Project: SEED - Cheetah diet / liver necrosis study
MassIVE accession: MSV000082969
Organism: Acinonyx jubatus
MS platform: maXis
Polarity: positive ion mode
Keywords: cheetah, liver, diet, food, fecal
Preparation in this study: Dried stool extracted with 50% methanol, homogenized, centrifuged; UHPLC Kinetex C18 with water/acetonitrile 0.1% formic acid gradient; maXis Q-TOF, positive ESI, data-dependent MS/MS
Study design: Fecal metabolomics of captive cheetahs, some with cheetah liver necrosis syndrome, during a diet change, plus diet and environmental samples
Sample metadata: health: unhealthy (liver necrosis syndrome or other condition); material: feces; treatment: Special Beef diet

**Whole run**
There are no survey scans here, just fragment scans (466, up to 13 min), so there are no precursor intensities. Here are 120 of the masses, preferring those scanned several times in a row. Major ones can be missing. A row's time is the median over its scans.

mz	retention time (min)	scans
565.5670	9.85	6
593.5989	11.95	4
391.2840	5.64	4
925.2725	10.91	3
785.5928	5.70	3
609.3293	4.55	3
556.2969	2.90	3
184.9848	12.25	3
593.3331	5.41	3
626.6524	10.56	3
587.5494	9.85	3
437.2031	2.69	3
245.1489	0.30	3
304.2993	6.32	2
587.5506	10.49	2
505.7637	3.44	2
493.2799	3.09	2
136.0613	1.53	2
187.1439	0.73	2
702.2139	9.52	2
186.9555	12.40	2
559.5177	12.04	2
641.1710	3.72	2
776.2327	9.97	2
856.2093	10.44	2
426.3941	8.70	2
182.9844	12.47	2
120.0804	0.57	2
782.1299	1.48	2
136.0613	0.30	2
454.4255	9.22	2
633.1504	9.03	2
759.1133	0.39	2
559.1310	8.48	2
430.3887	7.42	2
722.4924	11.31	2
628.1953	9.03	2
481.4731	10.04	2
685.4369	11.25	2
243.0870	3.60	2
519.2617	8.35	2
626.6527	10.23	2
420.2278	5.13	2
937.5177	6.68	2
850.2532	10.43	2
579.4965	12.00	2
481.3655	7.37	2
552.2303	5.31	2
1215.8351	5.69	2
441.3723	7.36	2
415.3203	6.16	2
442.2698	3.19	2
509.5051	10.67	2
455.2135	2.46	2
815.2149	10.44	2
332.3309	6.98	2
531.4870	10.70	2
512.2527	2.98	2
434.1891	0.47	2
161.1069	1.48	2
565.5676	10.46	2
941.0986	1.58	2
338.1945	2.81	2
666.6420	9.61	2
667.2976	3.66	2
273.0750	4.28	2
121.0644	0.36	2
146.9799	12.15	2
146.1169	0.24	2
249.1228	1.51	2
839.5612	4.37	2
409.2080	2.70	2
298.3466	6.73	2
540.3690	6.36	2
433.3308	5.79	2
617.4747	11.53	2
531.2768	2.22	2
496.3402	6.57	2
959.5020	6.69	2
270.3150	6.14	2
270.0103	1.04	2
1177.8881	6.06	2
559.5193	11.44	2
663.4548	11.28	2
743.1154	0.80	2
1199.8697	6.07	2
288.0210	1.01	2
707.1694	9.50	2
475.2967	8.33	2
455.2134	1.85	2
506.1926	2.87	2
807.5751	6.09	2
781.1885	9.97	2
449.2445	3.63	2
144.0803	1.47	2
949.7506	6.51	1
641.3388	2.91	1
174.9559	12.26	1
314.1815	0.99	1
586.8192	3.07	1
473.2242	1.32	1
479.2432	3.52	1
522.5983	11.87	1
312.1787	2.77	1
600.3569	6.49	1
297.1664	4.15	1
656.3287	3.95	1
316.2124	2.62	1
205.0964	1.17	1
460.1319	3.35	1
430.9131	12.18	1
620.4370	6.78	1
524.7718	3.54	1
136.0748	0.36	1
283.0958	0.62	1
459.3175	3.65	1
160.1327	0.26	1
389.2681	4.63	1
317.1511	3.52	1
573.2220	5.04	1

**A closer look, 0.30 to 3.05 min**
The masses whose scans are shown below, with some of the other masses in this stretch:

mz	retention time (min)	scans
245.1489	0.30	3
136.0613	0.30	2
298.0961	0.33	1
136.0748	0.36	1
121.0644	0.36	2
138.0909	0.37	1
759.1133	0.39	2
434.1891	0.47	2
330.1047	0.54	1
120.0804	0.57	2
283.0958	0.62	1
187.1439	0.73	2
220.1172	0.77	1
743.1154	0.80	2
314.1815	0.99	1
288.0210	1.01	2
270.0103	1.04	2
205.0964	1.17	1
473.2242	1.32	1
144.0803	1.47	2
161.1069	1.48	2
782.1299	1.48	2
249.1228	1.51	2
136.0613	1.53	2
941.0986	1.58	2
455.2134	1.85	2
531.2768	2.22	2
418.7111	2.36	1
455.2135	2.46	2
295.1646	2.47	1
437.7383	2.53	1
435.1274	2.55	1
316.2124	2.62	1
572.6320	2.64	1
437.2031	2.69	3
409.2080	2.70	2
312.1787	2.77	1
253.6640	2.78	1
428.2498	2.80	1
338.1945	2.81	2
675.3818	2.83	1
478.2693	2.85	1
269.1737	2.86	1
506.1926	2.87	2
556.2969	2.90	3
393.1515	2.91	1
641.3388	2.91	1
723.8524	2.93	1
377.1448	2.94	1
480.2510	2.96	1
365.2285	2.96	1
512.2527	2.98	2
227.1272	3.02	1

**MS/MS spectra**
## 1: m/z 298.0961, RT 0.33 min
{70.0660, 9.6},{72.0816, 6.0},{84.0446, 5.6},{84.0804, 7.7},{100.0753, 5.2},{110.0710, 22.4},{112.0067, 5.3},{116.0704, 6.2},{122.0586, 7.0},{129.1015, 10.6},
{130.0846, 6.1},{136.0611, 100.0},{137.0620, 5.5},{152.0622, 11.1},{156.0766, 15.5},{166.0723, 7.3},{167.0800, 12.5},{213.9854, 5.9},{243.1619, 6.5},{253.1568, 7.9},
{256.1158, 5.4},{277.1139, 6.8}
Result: By mass alone: 116.0704 C5H10NO2+, 84.0804 C5H10N+, 84.0446 C4H6NO+, 72.0816 C4H10N+, 70.0660 C4H8N+. Formula: undetermined. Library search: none.

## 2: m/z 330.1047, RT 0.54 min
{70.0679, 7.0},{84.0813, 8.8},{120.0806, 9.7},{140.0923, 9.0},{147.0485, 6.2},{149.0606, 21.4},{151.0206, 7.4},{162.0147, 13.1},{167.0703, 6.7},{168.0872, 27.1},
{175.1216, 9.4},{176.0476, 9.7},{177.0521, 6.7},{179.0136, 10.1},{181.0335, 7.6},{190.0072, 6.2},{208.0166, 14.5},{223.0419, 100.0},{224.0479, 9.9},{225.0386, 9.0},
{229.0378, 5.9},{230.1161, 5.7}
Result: By mass alone: 120.0806 C8H10N+, 84.0813 C5H10N+. Formula: undetermined. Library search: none.

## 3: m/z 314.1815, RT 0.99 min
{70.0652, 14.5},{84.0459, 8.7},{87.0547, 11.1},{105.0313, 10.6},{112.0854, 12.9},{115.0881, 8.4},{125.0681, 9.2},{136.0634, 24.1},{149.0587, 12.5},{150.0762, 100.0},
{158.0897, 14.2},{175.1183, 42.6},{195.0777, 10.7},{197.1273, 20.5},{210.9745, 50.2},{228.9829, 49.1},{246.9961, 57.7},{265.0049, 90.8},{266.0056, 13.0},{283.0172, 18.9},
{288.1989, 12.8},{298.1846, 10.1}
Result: By mass alone: 87.0547 C3H7N2O+, 70.0652 C4H8N+. Formula: undetermined. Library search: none.

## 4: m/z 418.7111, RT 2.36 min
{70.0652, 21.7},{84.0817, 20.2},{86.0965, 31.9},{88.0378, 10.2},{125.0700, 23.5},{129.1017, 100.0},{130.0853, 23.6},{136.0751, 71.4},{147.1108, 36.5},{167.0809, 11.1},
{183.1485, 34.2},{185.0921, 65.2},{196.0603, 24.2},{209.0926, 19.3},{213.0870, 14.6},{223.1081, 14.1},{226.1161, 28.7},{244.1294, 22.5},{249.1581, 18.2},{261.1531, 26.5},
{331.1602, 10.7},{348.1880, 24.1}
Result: By mass alone: 86.0965 C5H12N+, 84.0817 C5H10N+, 70.0652 C4H8N+. Often a marker: 86.0965 (leucine or isoleucine immonium), 84.0817 (lysine or pipecolate immonium), 70.0652 (proline immonium); isomers are possible. Formula: undetermined. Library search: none.

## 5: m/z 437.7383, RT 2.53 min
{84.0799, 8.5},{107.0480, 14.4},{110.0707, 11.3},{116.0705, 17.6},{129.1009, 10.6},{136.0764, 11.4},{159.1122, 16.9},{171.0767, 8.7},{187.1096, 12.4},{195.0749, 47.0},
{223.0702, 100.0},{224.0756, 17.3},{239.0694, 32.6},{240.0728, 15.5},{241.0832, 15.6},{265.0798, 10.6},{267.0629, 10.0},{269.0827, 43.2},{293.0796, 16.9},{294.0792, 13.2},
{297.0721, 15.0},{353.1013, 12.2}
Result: By mass alone: 136.0764 C8H10NO+, 116.0705 C5H10NO2+, 84.0799 C5H10N+. Formula: undetermined. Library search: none.

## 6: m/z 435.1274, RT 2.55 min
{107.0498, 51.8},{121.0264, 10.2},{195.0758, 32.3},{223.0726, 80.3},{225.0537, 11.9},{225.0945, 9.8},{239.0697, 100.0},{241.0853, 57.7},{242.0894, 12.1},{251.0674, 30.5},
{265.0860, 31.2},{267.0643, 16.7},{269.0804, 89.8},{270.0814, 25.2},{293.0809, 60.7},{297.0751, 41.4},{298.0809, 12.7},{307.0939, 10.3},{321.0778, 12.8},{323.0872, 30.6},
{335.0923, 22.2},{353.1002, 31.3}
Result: Likely formula C21H22O10 ([M+H]+, ion C21H23O10+).
Possible structures for C21H22O10 [M+H]+ (probability): O=C1c2ccc(O)c(C3OC(CO)C(O)C(O)C3O)c2OC1(O)Cc1ccc(O)cc1 0.24; not listed 0.76
Peak assignments: m/z 107.0498 C7H7O+; m/z 225.0537 C14H9O3+; m/z 239.0697 C15H11O3+; m/z 241.0853 C15H13O3+; m/z 265.0860 C17H13O3+; m/z 267.0643 C16H11O4+; m/z 269.0804 C16H13O4+; m/z 293.0809 C18H13O4+; m/z 297.0751 C17H13O5+; m/z 307.0939 C19H15O4+; m/z 335.0923 C20H15O5+; m/z 353.1002 C20H17O6+

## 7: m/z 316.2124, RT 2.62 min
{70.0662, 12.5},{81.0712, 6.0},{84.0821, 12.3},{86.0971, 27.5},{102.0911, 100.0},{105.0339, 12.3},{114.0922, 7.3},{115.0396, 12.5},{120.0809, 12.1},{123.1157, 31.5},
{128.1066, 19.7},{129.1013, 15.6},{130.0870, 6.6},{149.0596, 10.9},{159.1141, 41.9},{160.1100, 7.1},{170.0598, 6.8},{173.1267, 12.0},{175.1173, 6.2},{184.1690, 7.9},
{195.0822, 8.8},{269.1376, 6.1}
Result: Likely formula C16H29NO5 ([M+H]+, ion C16H30NO5+). This scan alone may not settle the call.
Possible structures for C16H29NO5 [M+H]+ (probability): COC(=O)CCC(=O)OCCN1C(C)(C)CC(O)CC1(C)C 0.09; CC1(C)CC(OC(=O)CCCC(=O)O)CC(C)(C)N1CCO (in silico) 0.03; not listed 0.88
Peak assignments: m/z 86.0971 C5H12N+; m/z 102.0911 C5H12NO+; m/z 105.0339 C7H5O+; m/z 114.0922 C6H12NO+; m/z 115.0396 C5H7O3+; m/z 120.0809 C8H10N+; m/z 123.1157 C9H15+; m/z 128.1066 C7H14NO+; m/z 130.0870 C6H12NO2+; m/z 149.0596 C9H9O2+; m/z 184.1690 C11H22NO+

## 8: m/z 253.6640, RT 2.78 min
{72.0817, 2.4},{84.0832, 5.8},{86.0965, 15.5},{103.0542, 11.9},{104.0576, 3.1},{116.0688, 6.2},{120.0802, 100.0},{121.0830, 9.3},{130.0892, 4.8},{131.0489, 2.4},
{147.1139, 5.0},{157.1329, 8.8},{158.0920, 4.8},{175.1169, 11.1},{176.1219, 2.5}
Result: Formula: undetermined. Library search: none.

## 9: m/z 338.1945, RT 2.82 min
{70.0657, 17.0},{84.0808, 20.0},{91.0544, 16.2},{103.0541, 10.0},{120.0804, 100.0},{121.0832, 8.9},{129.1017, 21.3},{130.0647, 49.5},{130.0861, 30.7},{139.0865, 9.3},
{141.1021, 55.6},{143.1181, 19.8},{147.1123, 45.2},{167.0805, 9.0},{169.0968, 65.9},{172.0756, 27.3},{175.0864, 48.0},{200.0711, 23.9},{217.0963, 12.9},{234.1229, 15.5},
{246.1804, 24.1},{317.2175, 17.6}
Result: By mass alone: 143.1181 C7H15N2O+, 130.0647 C9H8N+, 120.0804 C8H10N+, 103.0541 C8H7+, 91.0544 C7H7+, 84.0808 C5H10N+, 70.0657 C4H8N+. Often a marker: 130.0647 (indole methylene), 120.0804 (phenylalanine immonium), 91.0544 (benzyl or tropylium); isomers are possible. Formula: undetermined. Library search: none.

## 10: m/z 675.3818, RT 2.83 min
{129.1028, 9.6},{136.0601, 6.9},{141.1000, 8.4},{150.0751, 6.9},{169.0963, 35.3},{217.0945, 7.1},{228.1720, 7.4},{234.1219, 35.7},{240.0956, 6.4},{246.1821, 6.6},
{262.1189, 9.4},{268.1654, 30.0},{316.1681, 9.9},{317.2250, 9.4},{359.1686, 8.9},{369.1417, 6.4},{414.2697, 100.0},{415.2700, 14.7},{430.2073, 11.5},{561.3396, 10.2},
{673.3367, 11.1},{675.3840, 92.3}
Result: Likely formula C32H50N8O8 ([M+H]+, ion C32H51N8O8+).
Possible structures for C32H50N8O8 [M+H]+ (probability): CC(NC(=O)C1CCCN1C(=O)C(Cc1ccccc1)NC(=O)C(N)CC(N)=O)C(=O)NC(C(=O)NC(CCCCN)C(=O)O)C(C)C (in silico) 0.22; not listed 0.78
Peak assignments: m/z 129.1028 C6H13N2O+; m/z 136.0601 C4H10NO4+; m/z 150.0751 C5H12NO4+; m/z 169.0963 C8H13N2O2+; m/z 217.0945 C8H9N8+; m/z 262.1189 C13H16N3O3+; m/z 268.1654 C13H22N3O3+; m/z 316.1681 C22H22NO+; m/z 317.2250 C24H29+; m/z 414.2697 C19H36N5O5+; m/z 430.2073 C21H28N5O5+; m/z 561.3396 C28H45N6O6+; m/z 675.3840 C32H51N8O8+ precursor

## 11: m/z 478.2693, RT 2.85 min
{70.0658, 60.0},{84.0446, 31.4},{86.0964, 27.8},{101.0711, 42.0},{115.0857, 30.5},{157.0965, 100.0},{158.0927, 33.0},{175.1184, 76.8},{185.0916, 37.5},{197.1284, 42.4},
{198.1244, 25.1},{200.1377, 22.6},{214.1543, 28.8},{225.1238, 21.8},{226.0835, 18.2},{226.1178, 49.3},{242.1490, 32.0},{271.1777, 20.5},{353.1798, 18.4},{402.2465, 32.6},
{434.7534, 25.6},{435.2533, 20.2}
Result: By mass alone: 115.0857 C5H11N2O+, 101.0711 C4H9N2O+, 86.0964 C5H12N+, 84.0446 C4H6NO+, 70.0658 C4H8N+. Often a marker: 86.0964 (leucine or isoleucine immonium), 84.0446 (glutamate or glutamine fragment), 70.0658 (proline immonium); isomers are possible. Formula: undetermined. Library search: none.

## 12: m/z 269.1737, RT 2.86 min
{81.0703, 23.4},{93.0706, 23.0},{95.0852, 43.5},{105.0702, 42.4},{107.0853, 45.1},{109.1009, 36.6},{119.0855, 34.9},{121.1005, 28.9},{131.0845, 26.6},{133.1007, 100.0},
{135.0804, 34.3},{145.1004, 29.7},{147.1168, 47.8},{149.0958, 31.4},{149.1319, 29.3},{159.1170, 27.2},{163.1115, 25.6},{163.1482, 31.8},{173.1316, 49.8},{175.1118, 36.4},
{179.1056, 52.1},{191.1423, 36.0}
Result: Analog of artemisinin (CC1CCC2C(C)C(=O)OC3OC4(C)CCC1C32OO4); mass difference -13.9793, +H2 -O. That gives C15H24O4 ([M+H]+). The link is tentative.
Peak assignments: m/z 93.0706 C7H9+; m/z 95.0852 C7H11+; m/z 105.0702 C8H9+; m/z 107.0853 C8H11+; m/z 109.1009 C8H13+; m/z 119.0855 C9H11+; m/z 121.1005 C9H13+; m/z 131.0845 C10H11+; m/z 133.1007 C10H13+; m/z 135.0804 C9H11O+; m/z 145.1004 C11H13+; m/z 147.1168 C11H15+; m/z 149.0958 C10H13O+; m/z 149.1319 C11H17+; m/z 159.1170 C12H15+; m/z 163.1115 C11H15O+; m/z 163.1482 C12H19+; m/z 173.1316 C13H17+; m/z 175.1118 C12H15O+; m/z 179.1056 C11H15O2+ (C4H10O2 lost); m/z 191.1423 C13H19O+ (C2H6O3 lost)

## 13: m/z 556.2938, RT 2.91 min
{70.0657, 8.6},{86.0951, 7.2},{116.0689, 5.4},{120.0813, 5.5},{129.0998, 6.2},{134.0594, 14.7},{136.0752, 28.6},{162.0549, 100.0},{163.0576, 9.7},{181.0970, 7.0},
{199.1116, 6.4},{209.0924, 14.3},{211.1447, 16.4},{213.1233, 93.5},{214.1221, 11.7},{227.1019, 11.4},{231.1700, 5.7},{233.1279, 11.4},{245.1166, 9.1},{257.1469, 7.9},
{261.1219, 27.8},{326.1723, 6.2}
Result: Likely formula C25H41N5O9 ([M+H]+, ion C25H42N5O9+). This scan alone may not settle the call.
Possible structures for C25H41N5O9 [M+H]+ (probability): CC(=O)NC(C(=O)NC(C(=O)NC(C(=O)N1CCCC1C(=O)N1CCCC1C(=O)O)C(C)C)C(C)O)C(C)O (in silico) 0.17; not listed 0.83
Peak assignments: m/z 70.0657 C4H8N+; m/z 86.0951 C5H12N+; m/z 120.0813 C8H10N+; m/z 134.0594 C8H8NO+; m/z 136.0752 C8H10NO+; m/z 162.0549 C9H8NO2+; m/z 181.0970 C9H13N2O2+; m/z 199.1116 C14H15O+; m/z 209.0924 C10H13N2O3+; m/z 211.1447 C11H19N2O2+; m/z 213.1233 C10H17N2O3+; m/z 214.1221 C14H16NO+; m/z 227.1019 C10H15N2O4+; m/z 231.1700 C11H23N2O3+; m/z 233.1279 C13H17N2O2+; m/z 245.1166 C15H17O3+; m/z 261.1219 C14H17N2O3+

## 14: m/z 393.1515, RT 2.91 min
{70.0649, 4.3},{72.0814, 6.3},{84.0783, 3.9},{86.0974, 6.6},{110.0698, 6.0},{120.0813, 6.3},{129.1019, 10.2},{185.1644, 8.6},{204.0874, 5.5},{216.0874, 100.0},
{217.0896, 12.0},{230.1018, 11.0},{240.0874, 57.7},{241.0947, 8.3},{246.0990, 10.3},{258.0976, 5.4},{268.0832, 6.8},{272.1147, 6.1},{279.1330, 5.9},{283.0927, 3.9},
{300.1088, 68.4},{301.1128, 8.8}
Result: Tentatively COC(=O)NC(C(=O)OC)C(O)Cc1c(C)nc2n(C)c3nc[nH]c3c(=O)n12 (C16H20N6O6, [M+H]+).
Possible structures for C16H20N6O6 [M+H]+ (probability): COC(=O)NC(C(=O)OC)C(O)Cc1c(C)nc2n(C)c3nc[nH]c3c(=O)n12 0.64; COC(=O)NC(CC(O)c1c(C)nc2n(C)c3nc[nH]c3c(=O)n12)C(=O)OC (in silico) 0.03; not listed 0.33
Peak assignments: m/z 70.0649 C4H8N+; m/z 72.0814 C4H10N+; m/z 110.0698 C5H8N3+; m/z 120.0813 C8H10N+; m/z 129.1019 C6H13N2O+; m/z 246.0990 C11H12N5O2+; m/z 268.0832 C13H10N5O2+; m/z 300.1088 C14H14N5O3+ (C2H7NO3 lost)

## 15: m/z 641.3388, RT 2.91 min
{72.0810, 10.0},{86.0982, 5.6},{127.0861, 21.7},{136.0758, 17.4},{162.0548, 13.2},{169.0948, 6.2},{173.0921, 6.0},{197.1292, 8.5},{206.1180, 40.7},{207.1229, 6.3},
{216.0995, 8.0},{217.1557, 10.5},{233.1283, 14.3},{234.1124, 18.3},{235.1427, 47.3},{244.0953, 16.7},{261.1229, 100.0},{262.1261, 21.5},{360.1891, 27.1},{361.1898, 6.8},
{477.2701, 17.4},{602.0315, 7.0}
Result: By mass alone: 136.0758 C8H10NO+, 72.0810 C4H10N+. Often a marker: 136.0758 (tyrosine immonium); isomers are possible. Formula: undetermined. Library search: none.

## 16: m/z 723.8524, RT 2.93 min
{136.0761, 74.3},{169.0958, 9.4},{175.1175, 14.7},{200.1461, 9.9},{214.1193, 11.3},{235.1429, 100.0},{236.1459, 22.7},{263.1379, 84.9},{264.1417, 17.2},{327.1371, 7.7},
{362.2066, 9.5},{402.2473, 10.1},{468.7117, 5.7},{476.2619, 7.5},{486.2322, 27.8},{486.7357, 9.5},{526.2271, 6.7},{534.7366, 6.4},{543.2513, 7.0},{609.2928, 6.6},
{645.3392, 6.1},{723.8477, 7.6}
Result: By mass alone: 136.0761 C8H10NO+. Often a marker: 136.0761 (tyrosine immonium); isomers are possible. Formula: undetermined. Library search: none.

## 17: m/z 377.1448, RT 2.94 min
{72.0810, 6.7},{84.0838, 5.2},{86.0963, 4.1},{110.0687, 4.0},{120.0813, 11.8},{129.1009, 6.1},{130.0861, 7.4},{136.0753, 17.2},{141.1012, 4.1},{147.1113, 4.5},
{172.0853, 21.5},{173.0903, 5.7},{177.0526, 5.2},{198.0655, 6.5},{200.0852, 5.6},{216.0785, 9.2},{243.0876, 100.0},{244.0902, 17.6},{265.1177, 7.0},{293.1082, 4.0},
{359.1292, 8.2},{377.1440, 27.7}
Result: Likely Riboflavin, Cc1cc2nc3c(=O)[nH]c(=O)nc-3n(CC(O)C(O)C(O)CO)c2cc1C (C17H20N4O6, [M+H]+). Class: Pteridines and derivatives.
Possible structures for C17H20N4O6 [M+H]+ (probability): Riboflavin, Cc1cc2nc3c(=O)[nH]c(=O)nc-3n(CC(O)C(O)C(O)CO)c2cc1C 0.89; not listed 0.11
Peak assignments: m/z 72.0810 C4H10N+; m/z 86.0963 C5H12N+; m/z 120.0813 C8H10N+; m/z 129.1009 C6H13N2O+; m/z 130.0861 C6H12NO2+; m/z 136.0753 C8H10NO+; m/z 141.1012 C7H13N2O+; m/z 147.1113 C6H15N2O2+; m/z 172.0853 C10H10N3+; m/z 198.0655 C11H8N3O+; m/z 243.0876 C12H11N4O2+; m/z 265.1177 C13H17N2O4+; m/z 377.1440 C17H21N4O6+ precursor

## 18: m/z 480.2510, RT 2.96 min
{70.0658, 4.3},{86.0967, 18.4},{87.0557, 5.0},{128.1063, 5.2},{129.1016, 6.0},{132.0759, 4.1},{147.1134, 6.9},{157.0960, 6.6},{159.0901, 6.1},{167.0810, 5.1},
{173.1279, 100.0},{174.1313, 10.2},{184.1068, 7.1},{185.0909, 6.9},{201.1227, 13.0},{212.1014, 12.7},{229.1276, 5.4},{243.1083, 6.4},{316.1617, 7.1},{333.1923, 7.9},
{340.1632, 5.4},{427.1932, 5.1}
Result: By mass alone: 87.0557 C3H7N2O+, 86.0967 C5H12N+. Often a marker: 86.0967 (leucine or isoleucine immonium); isomers are possible. Ranked ion formulas (unconfirmed): C24H38N3O5S+, score 0.08. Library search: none.

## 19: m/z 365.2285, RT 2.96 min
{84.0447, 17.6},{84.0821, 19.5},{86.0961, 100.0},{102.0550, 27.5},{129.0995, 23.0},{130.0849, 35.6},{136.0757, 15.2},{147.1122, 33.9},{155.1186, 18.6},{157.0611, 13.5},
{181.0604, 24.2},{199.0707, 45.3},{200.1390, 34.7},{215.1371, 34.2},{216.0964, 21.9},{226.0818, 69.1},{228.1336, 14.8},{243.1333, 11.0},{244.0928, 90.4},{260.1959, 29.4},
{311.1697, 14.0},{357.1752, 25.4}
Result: By mass alone: 155.1186 C8H15N2O+, 102.0550 C4H8NO2+, 86.0961 C5H12N+, 84.0447 C4H6NO+. Often a marker: 86.0961 (leucine or isoleucine immonium), 84.0447 (glutamate or glutamine fragment); isomers are possible. Formula: undetermined. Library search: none.

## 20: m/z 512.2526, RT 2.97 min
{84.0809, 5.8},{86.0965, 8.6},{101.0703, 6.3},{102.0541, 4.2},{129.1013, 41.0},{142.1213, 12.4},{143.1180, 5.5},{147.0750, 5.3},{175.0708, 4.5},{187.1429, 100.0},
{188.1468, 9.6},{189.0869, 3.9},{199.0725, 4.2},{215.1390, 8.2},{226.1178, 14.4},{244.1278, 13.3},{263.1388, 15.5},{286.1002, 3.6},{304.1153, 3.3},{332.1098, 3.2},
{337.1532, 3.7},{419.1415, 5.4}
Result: By mass alone: 147.0750 C5H11N2O3+, 101.0703 C4H9N2O+, 86.0965 C5H12N+, 84.0809 C5H10N+. Formula: undetermined. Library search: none.

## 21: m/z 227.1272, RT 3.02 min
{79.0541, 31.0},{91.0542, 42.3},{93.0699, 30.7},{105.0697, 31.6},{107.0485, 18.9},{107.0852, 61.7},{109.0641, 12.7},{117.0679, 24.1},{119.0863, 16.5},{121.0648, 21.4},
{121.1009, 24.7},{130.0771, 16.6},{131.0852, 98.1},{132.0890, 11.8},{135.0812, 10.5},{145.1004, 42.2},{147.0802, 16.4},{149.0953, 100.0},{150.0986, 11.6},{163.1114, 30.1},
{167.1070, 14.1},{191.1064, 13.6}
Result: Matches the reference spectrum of 12-hydroxyjasmonic acid. Formula C12H18O4, ion [M+H]+, structure O=C1CCC(CC(=O)O)C1CC=CCCO.
Peak assignments: m/z 79.0541 C6H7+; m/z 91.0542 C7H7+; m/z 93.0699 C7H9+; m/z 105.0697 C8H9+; m/z 107.0485 C7H7O+; m/z 107.0852 C8H11+; m/z 109.0641 C7H9O+; m/z 119.0863 C9H11+; m/z 121.0648 C8H9O+; m/z 121.1009 C9H13+; m/z 130.0771 C10H10+•; m/z 131.0852 C10H11+; m/z 145.1004 C11H13+; m/z 147.0802 C10H11O+; m/z 149.0953 C10H13O+ (C2H6O3 lost); m/z 163.1114 C11H15O+ (CH2O2 + H2O lost); m/z 167.1070 C10H15O2+ (C2H4O2 lost); m/z 191.1064 C12H15O2+ (2 H2O lost)

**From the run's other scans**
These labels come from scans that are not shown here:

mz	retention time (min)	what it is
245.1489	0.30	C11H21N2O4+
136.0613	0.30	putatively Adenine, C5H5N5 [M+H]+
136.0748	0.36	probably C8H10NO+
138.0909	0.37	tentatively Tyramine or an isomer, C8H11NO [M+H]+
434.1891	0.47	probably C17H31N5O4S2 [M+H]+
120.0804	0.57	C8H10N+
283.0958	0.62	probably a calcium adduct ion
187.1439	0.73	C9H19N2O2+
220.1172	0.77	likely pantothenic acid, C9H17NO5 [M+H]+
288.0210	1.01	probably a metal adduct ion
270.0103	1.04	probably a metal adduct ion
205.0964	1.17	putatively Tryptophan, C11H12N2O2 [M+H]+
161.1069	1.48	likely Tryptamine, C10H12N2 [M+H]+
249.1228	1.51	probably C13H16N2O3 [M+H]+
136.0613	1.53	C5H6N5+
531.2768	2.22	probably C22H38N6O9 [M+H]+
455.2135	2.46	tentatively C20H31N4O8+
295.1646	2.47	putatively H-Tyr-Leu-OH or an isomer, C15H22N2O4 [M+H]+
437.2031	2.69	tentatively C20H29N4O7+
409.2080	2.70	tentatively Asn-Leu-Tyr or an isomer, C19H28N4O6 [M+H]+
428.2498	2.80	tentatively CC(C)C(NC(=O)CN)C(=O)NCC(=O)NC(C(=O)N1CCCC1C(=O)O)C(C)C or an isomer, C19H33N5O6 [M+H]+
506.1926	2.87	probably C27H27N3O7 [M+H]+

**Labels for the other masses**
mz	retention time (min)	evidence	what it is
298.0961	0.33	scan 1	not assigned
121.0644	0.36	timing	probably [M+H-NH3]+ of the molecule that gives 138.0909 (tentatively Tyramine or an isomer)
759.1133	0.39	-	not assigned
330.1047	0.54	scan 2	not assigned
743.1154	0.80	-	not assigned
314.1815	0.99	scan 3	not assigned
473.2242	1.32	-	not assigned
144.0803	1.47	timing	probably [M+H-NH3]+ of the molecule that gives 161.1069 (likely Tryptamine)
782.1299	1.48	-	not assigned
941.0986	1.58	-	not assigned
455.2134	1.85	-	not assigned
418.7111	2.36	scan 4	not assigned
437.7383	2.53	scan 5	not assigned
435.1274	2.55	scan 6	probably C21H22O10 [M+H]+
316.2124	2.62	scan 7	probably C16H29NO5 [M+H]+
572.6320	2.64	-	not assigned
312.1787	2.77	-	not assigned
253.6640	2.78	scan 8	not assigned
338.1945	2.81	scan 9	not assigned
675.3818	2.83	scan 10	probably C32H50N8O8 [M+H]+
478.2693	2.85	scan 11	not assigned
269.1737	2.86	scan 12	probably C15H24O4 [M+H]+
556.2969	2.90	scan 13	probably C25H41N5O9 [M+H]+
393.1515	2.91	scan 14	tentatively COC(=O)NC(C(=O)OC)C(O)Cc1c(C)nc2n(C)c3nc[nH]c3c(=O)n12, C16H20N6O6 [M+H]+
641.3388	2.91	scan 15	not assigned
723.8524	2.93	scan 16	not assigned
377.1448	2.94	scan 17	likely Riboflavin, C17H20N4O6 [M+H]+
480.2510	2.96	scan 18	not assigned
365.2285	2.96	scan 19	not assigned
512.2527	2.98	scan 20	not assigned
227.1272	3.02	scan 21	putatively 12-hydroxyjasmonic acid, C12H18O4 [M+H]+

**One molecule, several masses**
- At 0.37 min, 2 masses probably come from one molecule, tentatively Tyramine or an isomer (C8H11NO): 138.0909 [M+H]+ and 121.0644 [M+H-NH3]+.
- At 1.48 min, 2 masses probably come from one molecule, likely Tryptamine (C10H12N2): 161.1069 [M+H]+ and 144.0803 [M+H-NH3]+.